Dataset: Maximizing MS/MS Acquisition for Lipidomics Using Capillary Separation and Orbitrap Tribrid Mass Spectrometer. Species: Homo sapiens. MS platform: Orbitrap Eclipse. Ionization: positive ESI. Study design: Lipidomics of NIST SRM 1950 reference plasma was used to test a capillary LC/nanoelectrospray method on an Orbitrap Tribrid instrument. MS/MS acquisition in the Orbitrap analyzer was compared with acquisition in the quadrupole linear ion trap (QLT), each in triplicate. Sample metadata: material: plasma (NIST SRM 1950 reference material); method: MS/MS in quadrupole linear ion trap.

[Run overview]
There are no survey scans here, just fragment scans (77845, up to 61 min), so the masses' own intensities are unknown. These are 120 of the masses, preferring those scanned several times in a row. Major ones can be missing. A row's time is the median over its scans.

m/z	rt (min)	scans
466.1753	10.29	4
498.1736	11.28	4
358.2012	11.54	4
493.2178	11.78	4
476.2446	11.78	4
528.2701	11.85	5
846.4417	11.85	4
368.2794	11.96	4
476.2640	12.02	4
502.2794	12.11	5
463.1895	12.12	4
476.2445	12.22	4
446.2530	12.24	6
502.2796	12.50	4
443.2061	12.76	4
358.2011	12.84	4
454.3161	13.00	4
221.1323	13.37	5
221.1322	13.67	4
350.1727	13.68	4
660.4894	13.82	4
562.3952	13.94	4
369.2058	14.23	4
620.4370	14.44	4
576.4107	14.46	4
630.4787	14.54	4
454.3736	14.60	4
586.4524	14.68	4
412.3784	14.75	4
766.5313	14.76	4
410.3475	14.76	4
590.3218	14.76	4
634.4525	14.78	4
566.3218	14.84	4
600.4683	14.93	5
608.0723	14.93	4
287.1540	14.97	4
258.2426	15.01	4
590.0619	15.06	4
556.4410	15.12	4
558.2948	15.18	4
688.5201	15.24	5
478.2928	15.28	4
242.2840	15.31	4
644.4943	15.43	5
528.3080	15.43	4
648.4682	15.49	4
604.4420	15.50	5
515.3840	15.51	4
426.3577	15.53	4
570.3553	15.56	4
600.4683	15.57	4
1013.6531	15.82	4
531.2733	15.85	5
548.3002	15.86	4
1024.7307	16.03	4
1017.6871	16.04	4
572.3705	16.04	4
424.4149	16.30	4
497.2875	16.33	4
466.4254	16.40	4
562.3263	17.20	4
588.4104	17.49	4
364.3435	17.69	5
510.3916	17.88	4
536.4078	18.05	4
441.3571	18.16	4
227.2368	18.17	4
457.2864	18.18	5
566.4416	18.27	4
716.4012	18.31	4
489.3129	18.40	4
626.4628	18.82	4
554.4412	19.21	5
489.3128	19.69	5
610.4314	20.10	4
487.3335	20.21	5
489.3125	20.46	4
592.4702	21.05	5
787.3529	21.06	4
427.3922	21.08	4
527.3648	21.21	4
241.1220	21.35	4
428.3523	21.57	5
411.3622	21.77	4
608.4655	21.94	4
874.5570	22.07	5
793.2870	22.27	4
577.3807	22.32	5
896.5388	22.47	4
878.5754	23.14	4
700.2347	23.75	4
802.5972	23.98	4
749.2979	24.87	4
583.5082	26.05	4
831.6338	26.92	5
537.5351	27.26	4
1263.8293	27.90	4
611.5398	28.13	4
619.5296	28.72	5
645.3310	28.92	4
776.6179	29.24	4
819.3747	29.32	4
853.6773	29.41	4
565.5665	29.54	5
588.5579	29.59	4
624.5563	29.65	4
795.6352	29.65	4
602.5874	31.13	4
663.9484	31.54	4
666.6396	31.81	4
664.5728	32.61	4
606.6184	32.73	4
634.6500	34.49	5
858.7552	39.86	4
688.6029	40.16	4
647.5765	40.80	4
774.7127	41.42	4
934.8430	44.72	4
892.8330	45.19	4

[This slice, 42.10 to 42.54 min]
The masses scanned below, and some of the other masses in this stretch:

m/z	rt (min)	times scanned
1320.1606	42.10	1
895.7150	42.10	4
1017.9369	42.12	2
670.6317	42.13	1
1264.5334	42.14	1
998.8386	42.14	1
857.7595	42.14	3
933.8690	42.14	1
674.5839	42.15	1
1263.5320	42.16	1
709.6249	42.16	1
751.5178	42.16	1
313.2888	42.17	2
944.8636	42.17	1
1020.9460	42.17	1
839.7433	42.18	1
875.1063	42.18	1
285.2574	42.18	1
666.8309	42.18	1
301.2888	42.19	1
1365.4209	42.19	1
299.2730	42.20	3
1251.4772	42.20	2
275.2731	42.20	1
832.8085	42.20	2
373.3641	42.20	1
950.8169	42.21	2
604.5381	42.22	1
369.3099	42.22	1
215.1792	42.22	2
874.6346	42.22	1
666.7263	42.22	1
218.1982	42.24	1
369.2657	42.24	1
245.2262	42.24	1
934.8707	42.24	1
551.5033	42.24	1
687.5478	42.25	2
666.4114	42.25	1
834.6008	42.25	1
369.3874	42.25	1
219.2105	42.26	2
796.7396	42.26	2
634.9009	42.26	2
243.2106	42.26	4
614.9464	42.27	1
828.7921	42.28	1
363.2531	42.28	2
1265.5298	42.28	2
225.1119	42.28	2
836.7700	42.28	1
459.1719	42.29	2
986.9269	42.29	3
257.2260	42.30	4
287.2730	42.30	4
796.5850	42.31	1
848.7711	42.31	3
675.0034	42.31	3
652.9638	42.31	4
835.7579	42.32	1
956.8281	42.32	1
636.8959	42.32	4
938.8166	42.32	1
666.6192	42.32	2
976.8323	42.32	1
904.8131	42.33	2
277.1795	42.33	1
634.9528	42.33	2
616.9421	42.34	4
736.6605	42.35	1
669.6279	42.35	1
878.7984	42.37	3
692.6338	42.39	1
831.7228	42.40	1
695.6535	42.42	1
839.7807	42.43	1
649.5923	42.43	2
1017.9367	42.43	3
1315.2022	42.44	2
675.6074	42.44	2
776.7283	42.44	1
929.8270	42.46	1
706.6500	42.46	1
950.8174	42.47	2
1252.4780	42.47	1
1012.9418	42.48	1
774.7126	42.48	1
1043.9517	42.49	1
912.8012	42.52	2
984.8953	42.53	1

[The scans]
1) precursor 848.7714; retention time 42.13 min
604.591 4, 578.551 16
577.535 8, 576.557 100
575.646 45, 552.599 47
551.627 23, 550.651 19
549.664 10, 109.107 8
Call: Ion formula probably C53H102NO6+.

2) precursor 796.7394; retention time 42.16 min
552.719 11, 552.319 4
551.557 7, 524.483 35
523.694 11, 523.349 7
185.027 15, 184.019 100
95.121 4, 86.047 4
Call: Ion formula probably C49H98NO6+. Some main peaks are unassigned, so the spectrum may be mixed.

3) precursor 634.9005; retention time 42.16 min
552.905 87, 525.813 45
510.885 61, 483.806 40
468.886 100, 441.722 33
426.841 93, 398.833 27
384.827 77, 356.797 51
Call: Reads as inorganic or metal-containing ion.

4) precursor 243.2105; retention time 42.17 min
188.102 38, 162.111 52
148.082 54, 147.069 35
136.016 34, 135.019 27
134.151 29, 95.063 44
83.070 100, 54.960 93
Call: The ion is C18H27+. A better scan would help confirm this. Some main peaks are unassigned, so the spectrum may be mixed.

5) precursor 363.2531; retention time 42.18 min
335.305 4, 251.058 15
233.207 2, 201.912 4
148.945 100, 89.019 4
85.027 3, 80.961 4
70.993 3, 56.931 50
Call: Ion formula probably C22H35O4+. Some main peaks are unassigned, so the spectrum may be mixed.

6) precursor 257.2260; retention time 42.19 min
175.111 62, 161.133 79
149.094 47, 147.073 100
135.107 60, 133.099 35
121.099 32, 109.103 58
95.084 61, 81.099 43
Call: The ion is C19H29+. A better scan would help confirm this. Some main peaks are unassigned, so the spectrum may be mixed.

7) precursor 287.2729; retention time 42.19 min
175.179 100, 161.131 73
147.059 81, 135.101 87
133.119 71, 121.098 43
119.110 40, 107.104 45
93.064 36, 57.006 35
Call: The ion is C21H35+. A better scan would help confirm this. Some main peaks are unassigned, so the spectrum may be mixed.

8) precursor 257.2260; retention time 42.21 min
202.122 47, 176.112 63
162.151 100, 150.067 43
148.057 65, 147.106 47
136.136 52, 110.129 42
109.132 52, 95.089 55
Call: The ion is C19H29+. A better scan would help confirm this. Some main peaks are unassigned, so the spectrum may be mixed.

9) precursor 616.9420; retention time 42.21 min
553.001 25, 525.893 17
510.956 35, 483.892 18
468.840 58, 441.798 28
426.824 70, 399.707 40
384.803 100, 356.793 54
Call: Reads as inorganic or metal-containing ion.

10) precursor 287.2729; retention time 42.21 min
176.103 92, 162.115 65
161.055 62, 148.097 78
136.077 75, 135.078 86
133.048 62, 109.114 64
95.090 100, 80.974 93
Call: The ion is C21H35+. A better scan would help confirm this. Some main peaks are unassigned, so the spectrum may be mixed.

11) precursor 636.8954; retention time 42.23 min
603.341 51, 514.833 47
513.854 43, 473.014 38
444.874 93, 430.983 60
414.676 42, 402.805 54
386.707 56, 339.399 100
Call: Reads as inorganic or metal-containing ion.

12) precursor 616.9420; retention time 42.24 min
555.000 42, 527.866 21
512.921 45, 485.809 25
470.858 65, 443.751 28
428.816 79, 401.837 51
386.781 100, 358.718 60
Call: Reads as inorganic or metal-containing ion.

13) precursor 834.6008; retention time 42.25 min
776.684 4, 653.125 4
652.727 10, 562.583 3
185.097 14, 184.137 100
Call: Ion formula probably C48H85NO8P+.

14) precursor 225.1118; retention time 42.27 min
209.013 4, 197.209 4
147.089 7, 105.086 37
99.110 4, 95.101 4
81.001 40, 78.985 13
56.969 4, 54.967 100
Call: The ion is C12H17O4+. A better scan would help confirm this.

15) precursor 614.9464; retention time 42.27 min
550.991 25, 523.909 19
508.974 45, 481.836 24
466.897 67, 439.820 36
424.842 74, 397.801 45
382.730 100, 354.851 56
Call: Reads as inorganic or metal-containing ion.

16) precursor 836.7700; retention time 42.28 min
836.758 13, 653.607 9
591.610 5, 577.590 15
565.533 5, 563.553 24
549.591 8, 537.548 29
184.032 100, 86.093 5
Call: The ion is C52H102NO6+. A better scan would help confirm this.

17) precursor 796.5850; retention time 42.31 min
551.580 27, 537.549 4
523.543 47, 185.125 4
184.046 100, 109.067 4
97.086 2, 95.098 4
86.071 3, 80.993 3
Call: Ion formula probably C45H83NO8P+. A better scan would help confirm this.

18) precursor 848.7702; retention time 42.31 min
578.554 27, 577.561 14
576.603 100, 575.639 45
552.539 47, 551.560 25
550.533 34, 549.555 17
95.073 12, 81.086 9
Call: Ion formula probably C53H102NO6+.

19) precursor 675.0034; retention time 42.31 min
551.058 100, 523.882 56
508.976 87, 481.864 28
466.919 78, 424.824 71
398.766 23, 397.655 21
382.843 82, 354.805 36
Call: Reads as inorganic or metal-containing ion.

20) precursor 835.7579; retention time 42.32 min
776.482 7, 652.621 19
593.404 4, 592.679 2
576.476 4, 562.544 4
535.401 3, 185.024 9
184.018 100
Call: Ion formula probably C52H100NO6+. What was isolated is the M+1 isotope of that ion.

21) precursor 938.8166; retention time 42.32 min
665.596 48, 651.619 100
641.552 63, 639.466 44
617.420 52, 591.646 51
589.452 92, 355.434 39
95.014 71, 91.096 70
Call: Ion formula probably C60H108NO6+. Some main peaks are unassigned, so the spectrum may be mixed.

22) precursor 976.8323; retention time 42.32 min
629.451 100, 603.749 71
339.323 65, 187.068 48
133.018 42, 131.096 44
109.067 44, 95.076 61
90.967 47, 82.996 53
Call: Ion formula probably C63H110NO6+. Some main peaks are unassigned, so the spectrum may be mixed.

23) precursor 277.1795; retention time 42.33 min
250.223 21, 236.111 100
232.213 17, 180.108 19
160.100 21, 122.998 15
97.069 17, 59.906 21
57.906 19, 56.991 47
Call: Ion formula probably C17H25O3+. Possibly formed in the source. Some main peaks are unassigned, so the spectrum may be mixed.

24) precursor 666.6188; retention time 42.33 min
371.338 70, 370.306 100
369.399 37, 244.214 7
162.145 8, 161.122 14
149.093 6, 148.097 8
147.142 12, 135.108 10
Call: The ion is C45H80NO2+. A better scan would help confirm this. Some main peaks are unassigned, so the spectrum may be mixed.

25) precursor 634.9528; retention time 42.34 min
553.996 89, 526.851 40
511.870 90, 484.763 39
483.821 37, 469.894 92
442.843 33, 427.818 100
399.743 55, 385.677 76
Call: Reads as inorganic or metal-containing ion.

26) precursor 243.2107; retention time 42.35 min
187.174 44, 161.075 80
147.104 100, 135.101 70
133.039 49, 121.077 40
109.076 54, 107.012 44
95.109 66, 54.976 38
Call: Ion formula probably C18H27+. A better scan would help confirm this. Some main peaks are unassigned, so the spectrum may be mixed.

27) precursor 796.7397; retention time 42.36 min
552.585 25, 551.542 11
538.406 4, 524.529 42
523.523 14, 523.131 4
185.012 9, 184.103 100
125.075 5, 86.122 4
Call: Ion formula probably C49H98NO6+. Some main peaks are unassigned, so the spectrum may be mixed.

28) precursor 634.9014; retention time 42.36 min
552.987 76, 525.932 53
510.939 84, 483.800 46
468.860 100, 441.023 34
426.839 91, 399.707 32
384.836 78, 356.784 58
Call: Reads as inorganic or metal-containing ion.

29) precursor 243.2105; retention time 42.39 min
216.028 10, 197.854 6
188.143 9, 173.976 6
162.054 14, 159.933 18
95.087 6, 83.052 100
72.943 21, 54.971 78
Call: Ion formula probably C18H27+. A better scan would help confirm this. Some main peaks are unassigned, so the spectrum may be mixed.

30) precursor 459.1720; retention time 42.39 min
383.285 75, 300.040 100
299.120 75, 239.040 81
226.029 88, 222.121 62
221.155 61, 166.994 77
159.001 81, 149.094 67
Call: Unknown.

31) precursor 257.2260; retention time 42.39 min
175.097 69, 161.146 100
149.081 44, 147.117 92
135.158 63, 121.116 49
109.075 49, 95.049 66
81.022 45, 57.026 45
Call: Unassigned.

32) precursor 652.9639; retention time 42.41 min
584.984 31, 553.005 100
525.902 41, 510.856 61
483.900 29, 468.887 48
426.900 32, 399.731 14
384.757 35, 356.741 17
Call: Reads as inorganic or metal-containing ion.

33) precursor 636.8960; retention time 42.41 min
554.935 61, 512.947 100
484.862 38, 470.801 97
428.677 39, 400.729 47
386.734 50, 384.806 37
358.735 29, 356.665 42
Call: Reads as inorganic or metal-containing ion.

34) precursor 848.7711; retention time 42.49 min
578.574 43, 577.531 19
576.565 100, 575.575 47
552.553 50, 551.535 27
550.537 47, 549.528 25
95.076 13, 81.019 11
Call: Ion formula probably C53H102NO6+.

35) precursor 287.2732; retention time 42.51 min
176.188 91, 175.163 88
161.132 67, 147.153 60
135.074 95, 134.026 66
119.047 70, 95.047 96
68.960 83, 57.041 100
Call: No annotation.

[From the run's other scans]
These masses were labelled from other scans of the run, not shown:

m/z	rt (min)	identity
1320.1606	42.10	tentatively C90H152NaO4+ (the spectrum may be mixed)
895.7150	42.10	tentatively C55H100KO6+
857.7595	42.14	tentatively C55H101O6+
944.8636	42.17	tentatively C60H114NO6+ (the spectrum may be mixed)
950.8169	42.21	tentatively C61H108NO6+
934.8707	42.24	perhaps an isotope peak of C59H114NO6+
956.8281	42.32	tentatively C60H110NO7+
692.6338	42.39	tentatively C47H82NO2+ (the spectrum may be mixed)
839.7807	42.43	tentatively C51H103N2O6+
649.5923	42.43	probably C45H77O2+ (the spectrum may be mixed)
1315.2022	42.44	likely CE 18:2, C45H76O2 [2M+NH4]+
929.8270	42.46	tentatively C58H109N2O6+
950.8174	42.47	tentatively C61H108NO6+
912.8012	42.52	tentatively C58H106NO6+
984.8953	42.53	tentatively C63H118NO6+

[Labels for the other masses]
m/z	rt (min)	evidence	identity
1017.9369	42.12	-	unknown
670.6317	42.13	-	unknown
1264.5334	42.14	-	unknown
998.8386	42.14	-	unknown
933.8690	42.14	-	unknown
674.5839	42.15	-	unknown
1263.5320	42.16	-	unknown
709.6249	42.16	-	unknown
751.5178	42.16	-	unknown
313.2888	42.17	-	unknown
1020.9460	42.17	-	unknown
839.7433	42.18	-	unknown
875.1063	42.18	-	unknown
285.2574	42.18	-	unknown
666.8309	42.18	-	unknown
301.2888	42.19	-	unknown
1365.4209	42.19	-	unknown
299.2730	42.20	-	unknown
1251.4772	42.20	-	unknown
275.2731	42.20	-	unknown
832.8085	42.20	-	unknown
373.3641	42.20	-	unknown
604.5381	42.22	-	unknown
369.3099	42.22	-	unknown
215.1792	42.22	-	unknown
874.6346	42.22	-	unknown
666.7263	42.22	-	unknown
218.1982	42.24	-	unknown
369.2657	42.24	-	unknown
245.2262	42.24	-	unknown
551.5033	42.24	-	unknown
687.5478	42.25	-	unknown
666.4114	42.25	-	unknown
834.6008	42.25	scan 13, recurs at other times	tentatively C48H85NO8P+ (perhaps background, or a peak's tail)
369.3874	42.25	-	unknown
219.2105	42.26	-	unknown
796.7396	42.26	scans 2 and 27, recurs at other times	tentatively C49H98NO6+ (the spectrum may be mixed) (perhaps background, or a peak's tail)
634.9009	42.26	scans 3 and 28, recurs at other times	probably an inorganic or metal-containing ion (perhaps background, or a peak's tail)
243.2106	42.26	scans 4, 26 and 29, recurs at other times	probably C18H27+ (the spectrum may be mixed) (perhaps background, or a peak's tail)
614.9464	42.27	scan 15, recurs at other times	probably an inorganic or metal-containing ion (perhaps background, or a peak's tail)
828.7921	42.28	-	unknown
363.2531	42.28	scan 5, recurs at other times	tentatively C22H35O4+ (the spectrum may be mixed) (perhaps background, or a peak's tail)
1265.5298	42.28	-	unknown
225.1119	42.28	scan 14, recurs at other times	probably C12H17O4+ (perhaps background, or a peak's tail)
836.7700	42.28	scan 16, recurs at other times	probably C52H102NO6+ (perhaps background, or a peak's tail)
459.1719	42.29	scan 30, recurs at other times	unknown (perhaps background, or a peak's tail)
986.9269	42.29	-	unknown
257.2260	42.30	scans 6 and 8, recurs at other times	probably C19H29+ (the spectrum may be mixed) (perhaps background, or a peak's tail)
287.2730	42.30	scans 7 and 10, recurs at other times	probably C21H35+ (the spectrum may be mixed) (perhaps background, or a peak's tail)
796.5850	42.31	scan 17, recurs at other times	tentatively C45H83NO8P+ (perhaps background, or a peak's tail)
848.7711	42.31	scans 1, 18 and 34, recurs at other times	tentatively C53H102NO6+ (perhaps background, or a peak's tail)
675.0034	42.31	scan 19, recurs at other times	probably an inorganic or metal-containing ion (perhaps background, or a peak's tail)
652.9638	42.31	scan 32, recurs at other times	probably an inorganic or metal-containing ion (perhaps background, or a peak's tail)
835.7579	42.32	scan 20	perhaps an isotope peak of C52H100NO6+
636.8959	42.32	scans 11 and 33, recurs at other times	probably an inorganic or metal-containing ion (perhaps background, or a peak's tail)
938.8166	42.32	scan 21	tentatively C60H108NO6+ (the spectrum may be mixed)
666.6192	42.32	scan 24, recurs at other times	probably C45H80NO2+ (the spectrum may be mixed) (perhaps background, or a peak's tail)
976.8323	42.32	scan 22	tentatively C63H110NO6+ (the spectrum may be mixed)
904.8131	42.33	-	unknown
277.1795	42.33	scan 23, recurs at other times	tentatively C17H25O3+ (the spectrum may be mixed) (perhaps background, or a peak's tail)
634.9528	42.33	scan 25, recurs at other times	probably an inorganic or metal-containing ion (perhaps background, or a peak's tail)
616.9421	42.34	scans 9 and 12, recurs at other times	probably an inorganic or metal-containing ion (perhaps background, or a peak's tail)
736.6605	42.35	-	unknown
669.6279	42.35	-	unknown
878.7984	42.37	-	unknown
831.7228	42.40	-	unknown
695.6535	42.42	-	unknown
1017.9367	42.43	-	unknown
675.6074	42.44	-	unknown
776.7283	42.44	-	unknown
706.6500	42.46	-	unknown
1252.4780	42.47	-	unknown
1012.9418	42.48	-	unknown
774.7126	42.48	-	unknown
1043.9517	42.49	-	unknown